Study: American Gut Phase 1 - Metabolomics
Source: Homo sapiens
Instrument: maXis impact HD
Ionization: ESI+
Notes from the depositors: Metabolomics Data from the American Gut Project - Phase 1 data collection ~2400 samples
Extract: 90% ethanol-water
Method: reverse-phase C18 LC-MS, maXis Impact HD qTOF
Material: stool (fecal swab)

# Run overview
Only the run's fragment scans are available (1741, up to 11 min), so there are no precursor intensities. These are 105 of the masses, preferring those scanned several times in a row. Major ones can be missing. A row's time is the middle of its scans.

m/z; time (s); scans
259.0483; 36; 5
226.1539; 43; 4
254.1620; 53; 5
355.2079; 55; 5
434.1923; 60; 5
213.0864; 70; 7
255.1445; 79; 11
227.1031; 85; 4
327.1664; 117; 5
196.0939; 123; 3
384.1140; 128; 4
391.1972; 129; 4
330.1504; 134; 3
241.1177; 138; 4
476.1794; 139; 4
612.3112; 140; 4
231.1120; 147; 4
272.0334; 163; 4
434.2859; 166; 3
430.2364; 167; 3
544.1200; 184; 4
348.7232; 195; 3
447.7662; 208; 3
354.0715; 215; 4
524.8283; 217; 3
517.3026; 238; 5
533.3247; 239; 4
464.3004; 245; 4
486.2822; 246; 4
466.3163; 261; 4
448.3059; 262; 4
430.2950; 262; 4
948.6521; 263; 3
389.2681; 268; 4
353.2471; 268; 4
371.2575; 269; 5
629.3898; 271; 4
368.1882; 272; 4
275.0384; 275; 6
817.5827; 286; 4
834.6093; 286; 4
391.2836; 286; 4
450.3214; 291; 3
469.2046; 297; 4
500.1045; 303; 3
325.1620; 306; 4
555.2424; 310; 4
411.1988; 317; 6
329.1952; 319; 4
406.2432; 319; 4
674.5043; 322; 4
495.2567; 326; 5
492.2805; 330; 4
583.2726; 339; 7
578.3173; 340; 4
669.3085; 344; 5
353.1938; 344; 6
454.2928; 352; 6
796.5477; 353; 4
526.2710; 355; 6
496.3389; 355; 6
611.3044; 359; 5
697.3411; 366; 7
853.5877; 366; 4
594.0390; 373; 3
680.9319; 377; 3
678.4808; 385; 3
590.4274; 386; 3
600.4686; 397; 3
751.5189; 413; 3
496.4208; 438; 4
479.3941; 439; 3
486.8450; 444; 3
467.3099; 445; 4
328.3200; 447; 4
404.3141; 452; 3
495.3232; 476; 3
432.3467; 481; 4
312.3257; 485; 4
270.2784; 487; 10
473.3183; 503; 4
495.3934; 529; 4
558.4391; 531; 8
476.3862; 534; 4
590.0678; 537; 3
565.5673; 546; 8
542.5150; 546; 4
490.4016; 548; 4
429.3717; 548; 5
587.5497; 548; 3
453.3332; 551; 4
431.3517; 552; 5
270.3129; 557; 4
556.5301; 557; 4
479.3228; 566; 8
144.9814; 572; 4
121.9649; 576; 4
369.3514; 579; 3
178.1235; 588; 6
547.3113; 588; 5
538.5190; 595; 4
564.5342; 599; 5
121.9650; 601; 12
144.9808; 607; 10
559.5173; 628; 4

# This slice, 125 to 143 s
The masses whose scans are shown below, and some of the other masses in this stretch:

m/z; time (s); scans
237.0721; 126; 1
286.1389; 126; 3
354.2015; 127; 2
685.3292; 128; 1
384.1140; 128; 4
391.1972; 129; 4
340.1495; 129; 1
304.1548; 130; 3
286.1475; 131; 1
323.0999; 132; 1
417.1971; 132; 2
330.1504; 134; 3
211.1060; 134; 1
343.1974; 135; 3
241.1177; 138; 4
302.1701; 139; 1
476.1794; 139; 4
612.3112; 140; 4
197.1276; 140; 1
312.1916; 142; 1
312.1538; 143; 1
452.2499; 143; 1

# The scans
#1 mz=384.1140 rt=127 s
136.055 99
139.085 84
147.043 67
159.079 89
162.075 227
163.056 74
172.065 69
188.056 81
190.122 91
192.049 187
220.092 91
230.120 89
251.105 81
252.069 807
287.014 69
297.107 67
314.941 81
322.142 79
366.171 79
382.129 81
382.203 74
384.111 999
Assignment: Tentatively S-N6-succinyladenosine, O=C(O)CC(Nc1ncnc2c1ncn2C1OC(CO)C(O)C1O)C(=O)O (C14H17N5O8, [M+H]+). Estimated probability 0.52. Likely class: Purine nucleosides.
Annotated peaks:
- 139.085 C5H9N5+•
- 147.043 C9H7O2+
- 159.079 C11H11O+
- 162.075 C6H12NO4+
- 188.056 C8H6N5O+
- 190.122 C12H16NO+
- 192.049 C6H10NO6+
- 220.092 C7H14N3O5+
- 252.069 C8H14NO8+
- 297.107 C13H17N2O6+ (CHN3O2 lost)
- 384.111 precursor
Possible structures for C14H17N5O8 [M+H]+ (probability):
- S-N6-succinyladenosine, O=C(O)CC(Nc1ncnc2c1ncn2C1OC(CO)C(O)C1O)C(=O)O: 0.52
- other: 0.48

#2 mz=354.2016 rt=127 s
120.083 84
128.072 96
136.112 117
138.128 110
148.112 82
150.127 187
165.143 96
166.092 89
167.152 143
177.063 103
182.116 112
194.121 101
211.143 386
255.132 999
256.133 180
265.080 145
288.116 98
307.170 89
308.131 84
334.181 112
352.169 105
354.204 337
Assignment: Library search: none. Candidate ion formulas, none certain: C17H28N3O5+, score 0.09. By mass alone: 150.127 C10H16N+, 148.112 C10H14N+, 136.112 C9H14N+.

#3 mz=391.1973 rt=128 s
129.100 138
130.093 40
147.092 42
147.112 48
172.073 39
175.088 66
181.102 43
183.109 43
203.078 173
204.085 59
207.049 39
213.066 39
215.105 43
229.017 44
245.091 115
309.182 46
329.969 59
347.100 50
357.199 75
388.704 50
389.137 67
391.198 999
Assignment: The ion is C19H27N4O5+. A better scan would help confirm this.

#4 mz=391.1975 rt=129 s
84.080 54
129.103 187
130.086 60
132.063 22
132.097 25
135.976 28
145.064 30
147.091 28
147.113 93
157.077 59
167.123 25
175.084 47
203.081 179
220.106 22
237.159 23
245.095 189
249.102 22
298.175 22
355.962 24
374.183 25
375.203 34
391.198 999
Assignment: Likely formula C19H26N4O5 ([M+H]+, ion C19H27N4O5+). Estimated probability 0.88. Likely class: Carboxylic acids and derivatives. A better scan would help confirm this.
Annotated peaks:
- 84.080 C5H10N+
- 130.086 C6H12NO2+
- 145.064 C10H9O+
- 147.091 C9H11N2+
- 147.113 C6H15N2O2+
- 203.081 C11H11N2O2+
- 220.106 C11H14N3O2+
- 237.159 C13H21N2O2+
- 249.102 C16H13N2O+
- 298.175 C14H24N3O4+ (C5H3NO lost)
- 391.198 precursor
Possible structures for C19H26N4O5 [M+H]+ (probability):
- NCCCCC(NC(=O)CC1NC(=O)C(Cc2ccccc2)NC1=O)C(=O)O (in silico): 0.15
- other: 0.85

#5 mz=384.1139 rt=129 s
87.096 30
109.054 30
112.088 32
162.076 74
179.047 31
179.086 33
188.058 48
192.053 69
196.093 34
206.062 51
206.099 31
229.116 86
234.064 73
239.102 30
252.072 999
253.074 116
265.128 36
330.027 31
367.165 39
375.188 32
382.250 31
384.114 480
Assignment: Tentatively S-N6-succinyladenosine, O=C(O)CC(Nc1ncnc2c1ncn2C1OC(CO)C(O)C1O)C(=O)O (C14H17N5O8, [M+H]+). Estimated probability 0.52. Likely class: Purine nucleosides.
Annotated peaks:
- 162.076 C7H8N5+
- 252.072 C9H10N5O4+
- 384.114 precursor
Possible structures for C14H17N5O8 [M+H]+ (probability):
- S-N6-succinyladenosine, O=C(O)CC(Nc1ncnc2c1ncn2C1OC(CO)C(O)C1O)C(=O)O: 0.52
- O=C(O)CN(CC(=O)O)c1ncnc2c1ncn2C1OC(CO)C(O)C1O: 0.03
- other: 0.45

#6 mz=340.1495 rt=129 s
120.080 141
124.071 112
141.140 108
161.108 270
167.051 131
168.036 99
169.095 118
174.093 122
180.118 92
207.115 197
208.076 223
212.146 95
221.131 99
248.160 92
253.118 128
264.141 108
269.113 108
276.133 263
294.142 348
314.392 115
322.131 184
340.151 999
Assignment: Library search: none. No confident formula. Mass differences fit CH2O2 + H2O to 276.133. By mass alone: 120.080 C8H10N+.

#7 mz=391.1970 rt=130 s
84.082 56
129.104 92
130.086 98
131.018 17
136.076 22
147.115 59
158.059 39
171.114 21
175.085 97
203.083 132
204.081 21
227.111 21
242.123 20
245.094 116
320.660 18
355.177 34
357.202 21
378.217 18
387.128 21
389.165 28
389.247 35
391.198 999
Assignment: Tentative composition C19H27N4O5+. A better scan would help confirm this.

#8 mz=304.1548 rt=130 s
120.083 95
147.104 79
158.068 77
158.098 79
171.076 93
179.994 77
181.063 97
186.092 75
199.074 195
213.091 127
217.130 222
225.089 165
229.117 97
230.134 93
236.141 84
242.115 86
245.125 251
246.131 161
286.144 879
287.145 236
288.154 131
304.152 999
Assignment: Tentative composition C17H22NO4+.

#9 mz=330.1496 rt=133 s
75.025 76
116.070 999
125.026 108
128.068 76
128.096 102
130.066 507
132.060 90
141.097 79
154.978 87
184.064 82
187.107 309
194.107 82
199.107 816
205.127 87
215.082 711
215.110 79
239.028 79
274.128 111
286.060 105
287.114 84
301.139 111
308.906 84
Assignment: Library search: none. No confident formula. By mass alone: 116.070 C5H10NO2+.

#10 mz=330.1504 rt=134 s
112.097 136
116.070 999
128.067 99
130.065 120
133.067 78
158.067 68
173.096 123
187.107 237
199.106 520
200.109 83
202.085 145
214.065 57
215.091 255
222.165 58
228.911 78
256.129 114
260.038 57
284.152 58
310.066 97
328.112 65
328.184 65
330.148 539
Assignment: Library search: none. No confident formula. By mass alone: 130.065 C9H8N+, 116.070 C5H10NO2+.

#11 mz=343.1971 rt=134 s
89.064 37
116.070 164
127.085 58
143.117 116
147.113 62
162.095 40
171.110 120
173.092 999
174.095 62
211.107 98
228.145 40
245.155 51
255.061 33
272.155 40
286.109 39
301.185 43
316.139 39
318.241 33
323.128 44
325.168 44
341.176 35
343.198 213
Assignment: Tentative composition C15H27N4O5+. A better scan would help confirm this.

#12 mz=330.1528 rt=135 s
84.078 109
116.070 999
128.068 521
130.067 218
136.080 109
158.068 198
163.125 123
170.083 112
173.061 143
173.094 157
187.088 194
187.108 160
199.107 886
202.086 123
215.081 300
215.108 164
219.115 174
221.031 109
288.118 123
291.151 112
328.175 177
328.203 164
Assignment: Likely formula C14H21N5O3 ([M+Na]+, ion C14H21N5NaO3+). Another ion of the same compound would help confirm this. Estimated probability 0.71.
Annotated peaks:
- 116.070 C5H10NO2+
- 128.068 C4H11NNaO2+
- 158.068 C7H9N3Na+
- 170.083 C11H10N2+•
- 173.094 C10H14NaO+
- 187.108 C11H16NaO+
- 199.107 C9H15N2O3+
- 202.086 C12H12NO2+
- 215.081 C12H11N2O2+
- 288.118 C12H17N4NaO3+•

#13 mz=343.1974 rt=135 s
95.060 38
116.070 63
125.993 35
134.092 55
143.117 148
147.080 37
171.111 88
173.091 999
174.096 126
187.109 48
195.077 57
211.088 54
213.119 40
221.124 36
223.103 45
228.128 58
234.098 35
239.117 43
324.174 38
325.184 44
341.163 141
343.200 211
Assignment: Tentative composition C15H27N4O5+. Estimated probability 0.61.
Annotated peaks:
- 116.070 C5H10NO2+
- 134.092 C4H12N3O2+
- 143.117 C7H15N2O+
- 173.091 C7H13N2O3+
- 213.119 C5H17N4O5+
- 223.103 C6H15N4O5+
- 325.184 C15H25N4O4+ (H2O lost)
Possible structures for C15H26N4O5 [M+H]+ (probability):
- CC(NC(=O)C(N)C(C)C)C(=O)N1CCCC1C(=O)NCC(=O)O: 0.10
- CC(N)C(=O)NC(C(=O)NCC(=O)N1CCCC1C(=O)O)C(C)C: 0.07
- other: 0.83

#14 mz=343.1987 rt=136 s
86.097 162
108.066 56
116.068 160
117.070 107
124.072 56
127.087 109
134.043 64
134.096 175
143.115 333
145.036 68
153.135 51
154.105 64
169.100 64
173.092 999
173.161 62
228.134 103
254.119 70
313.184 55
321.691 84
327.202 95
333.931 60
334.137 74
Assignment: Tentative composition C15H27N4O5+. A better scan would help confirm this. Estimated probability 0.63.
Annotated peaks:
- 86.097 C5H12N+
- 127.087 C6H11N2O+
- 134.096 C9H12N+
- 169.100 C13H13+
- 173.092 C7H13N2O3+
Possible structures for C15H26N4O5 [M+H]+ (probability):
- Leu-Asn-Pro, CC(C)CC(N)C(=O)NC(CC(N)=O)C(=O)N1CCCC1C(=O)O: 0.05
- Asn-Ile-Pro, CCC(C)C(NC(=O)C(N)CC(N)=O)C(=O)N1CCCC1C(=O)O: 0.04
- Asn-Leu-Pro, CC(C)CC(NC(=O)C(N)CC(N)=O)C(=O)N1CCCC1C(=O)O: 0.03
- other: 0.88

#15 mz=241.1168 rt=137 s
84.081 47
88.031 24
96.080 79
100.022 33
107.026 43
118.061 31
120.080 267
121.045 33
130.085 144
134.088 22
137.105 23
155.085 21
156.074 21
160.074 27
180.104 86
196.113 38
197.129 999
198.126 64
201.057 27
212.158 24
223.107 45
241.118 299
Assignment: Likely formula C11H16N2O4 ([M+H]+, ion C11H17N2O4+). Estimated probability 0.80.
Annotated peaks:
- 84.081 C5H10N+
- 96.080 C6H10N+
- 120.080 C8H10N+
- 130.085 C6H12NO2+
- 197.129 C10H17N2O2+ (CO2 lost)
- 223.107 C11H15N2O3+ (H2O lost)
- 241.118 precursor

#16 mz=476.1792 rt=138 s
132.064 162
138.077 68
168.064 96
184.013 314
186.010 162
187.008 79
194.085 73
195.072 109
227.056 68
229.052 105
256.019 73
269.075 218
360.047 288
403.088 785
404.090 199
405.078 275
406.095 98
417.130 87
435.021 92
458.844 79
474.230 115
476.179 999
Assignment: Likely formula C20H30ClN3O8 ([M+H]+, ion C20H31ClN3O8+). Estimated probability 0.75.
Annotated peaks:
- 168.064 C8H10NO3+
- 186.010 C11H5ClN+
- 229.052 C13H10ClN2+
- 256.019 C8H6N3O7+
- 269.075 C11H13N2O6+
- 360.047 C14H15ClNO8+
- 403.088 C16H20ClN2O8+ (C4H11N lost)
- 417.130 C19H26ClO8+ (CH5N3 lost)
- 476.179 precursor
Possible structures for C20H30ClN3O8 [M+H]+ (probability):
- Metoclopramide N4-glucuronide, CCN(CC)CCNC(=O)c1cc(Cl)c(NC2OC(C(=O)O)C(O)C(O)C2O)cc1OC: 0.38
- CCN(CC)CCNC(=O)c1cc(Cl)c(NOC2OC(C(=O)O)C(O)CC2O)cc1OC (in silico): 0.03
- other: 0.59

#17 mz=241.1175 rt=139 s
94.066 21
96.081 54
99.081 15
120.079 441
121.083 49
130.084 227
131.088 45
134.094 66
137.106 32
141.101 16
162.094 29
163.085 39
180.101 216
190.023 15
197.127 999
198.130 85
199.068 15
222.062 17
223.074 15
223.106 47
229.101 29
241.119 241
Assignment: The ion is C11H17N2O4+. Another ion of the same compound would help confirm this. Estimated probability 0.94.
Annotated peaks:
- 96.081 C6H10N+
- 120.079 C8H10N+
- 180.101 C10H14NO2+ (CH3NO2 lost)
- 197.127 C10H17N2O2+ (CO2 lost)
- 223.106 C11H15N2O3+ (H2O lost)
- 241.119 precursor

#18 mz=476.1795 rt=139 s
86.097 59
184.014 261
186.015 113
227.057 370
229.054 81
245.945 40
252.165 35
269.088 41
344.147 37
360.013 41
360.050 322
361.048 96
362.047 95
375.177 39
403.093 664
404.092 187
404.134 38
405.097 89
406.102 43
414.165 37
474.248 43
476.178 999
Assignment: Likely formula C20H30ClN3O8 ([M+H]+, ion C20H31ClN3O8+).

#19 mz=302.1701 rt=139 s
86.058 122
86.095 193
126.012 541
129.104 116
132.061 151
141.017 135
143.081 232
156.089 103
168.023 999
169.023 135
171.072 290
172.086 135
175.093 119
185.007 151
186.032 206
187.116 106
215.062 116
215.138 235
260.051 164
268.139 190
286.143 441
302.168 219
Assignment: The ion is C13H24N3O5+. A better scan would help confirm this.

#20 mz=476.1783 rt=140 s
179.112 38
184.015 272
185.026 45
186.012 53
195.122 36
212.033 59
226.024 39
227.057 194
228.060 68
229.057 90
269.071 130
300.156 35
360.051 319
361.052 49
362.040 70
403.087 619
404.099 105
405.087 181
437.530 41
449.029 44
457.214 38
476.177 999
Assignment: Likely formula C20H30ClN3O8 ([M+H]+, ion C20H31ClN3O8+). Estimated probability 0.75.
Annotated peaks:
- 184.015 C8H7ClNO2+
- 195.122 C8H19O5+
- 227.057 C10H12ClN2O2+
- 229.057 C6H14ClN2O5+
- 269.071 C17H14ClO+
- 300.156 C12H27ClNO5+
- 403.087 C16H20ClN2O8+ (C4H11N lost)
- 476.177 precursor
Possible structures for C20H30ClN3O8 [M+H]+ (probability):
- Metoclopramide N4-glucuronide, CCN(CC)CCNC(=O)c1cc(Cl)c(NC2OC(C(=O)O)C(O)C(O)C2O)cc1OC: 0.48
- other: 0.52

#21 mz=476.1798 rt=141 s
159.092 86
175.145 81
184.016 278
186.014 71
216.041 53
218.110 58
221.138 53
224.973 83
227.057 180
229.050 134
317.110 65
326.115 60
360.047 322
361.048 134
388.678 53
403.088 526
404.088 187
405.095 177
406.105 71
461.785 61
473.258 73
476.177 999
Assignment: Likely formula C20H30ClN3O8 ([M+H]+, ion C20H31ClN3O8+). Estimated probability 0.75. Likely class: Benzene and substituted derivatives.
Annotated peaks:
- 159.092 C9H16Cl+
- 186.014 C5H4N3O5+
- 216.041 C9H11ClNO3+
- 221.138 C10H21O5+
- 227.057 C10H12ClN2O2+
- 229.050 C13H10ClN2+
- 317.110 C10H22ClN2O7+
- 326.115 C16H21ClNO4+
- 360.047 C14H15ClNO8+
- 403.088 C16H20ClN2O8+ (C4H11N lost)
- 476.177 precursor
Possible structures for C20H30ClN3O8 [M+H]+ (probability):
- Metoclopramide N4-glucuronide, CCN(CC)CCNC(=O)c1cc(Cl)c(NC2OC(C(=O)O)C(O)C(O)C2O)cc1OC: 0.38
- CCN(CC)CCNC(=O)c1cc(Cl)c(NOC2OC(C(=O)O)C(O)CC2O)cc1OC (in silico): 0.03
- other: 0.59

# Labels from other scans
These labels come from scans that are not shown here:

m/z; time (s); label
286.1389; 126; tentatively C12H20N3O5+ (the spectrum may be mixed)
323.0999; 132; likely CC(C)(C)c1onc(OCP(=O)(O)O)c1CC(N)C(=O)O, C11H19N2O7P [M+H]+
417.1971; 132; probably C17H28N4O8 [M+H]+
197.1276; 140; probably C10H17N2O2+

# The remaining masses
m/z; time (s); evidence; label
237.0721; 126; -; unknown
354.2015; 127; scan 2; unknown
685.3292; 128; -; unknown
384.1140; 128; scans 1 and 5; tentatively S-N6-succinyladenosine, C14H17N5O8 [M+H]+
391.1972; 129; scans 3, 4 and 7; probably C19H26N4O5 [M+H]+
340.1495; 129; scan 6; unknown
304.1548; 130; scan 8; tentatively C17H22NO4+
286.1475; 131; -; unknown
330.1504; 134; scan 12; probably C14H21N5O3 [M+Na]+
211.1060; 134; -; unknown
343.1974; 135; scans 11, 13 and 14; tentatively C15H27N4O5+
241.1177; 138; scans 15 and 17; probably C11H16N2O4 [M+H]+
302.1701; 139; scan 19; probably C13H24N3O5+
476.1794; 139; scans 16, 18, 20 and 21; probably C20H30ClN3O8 [M+H]+
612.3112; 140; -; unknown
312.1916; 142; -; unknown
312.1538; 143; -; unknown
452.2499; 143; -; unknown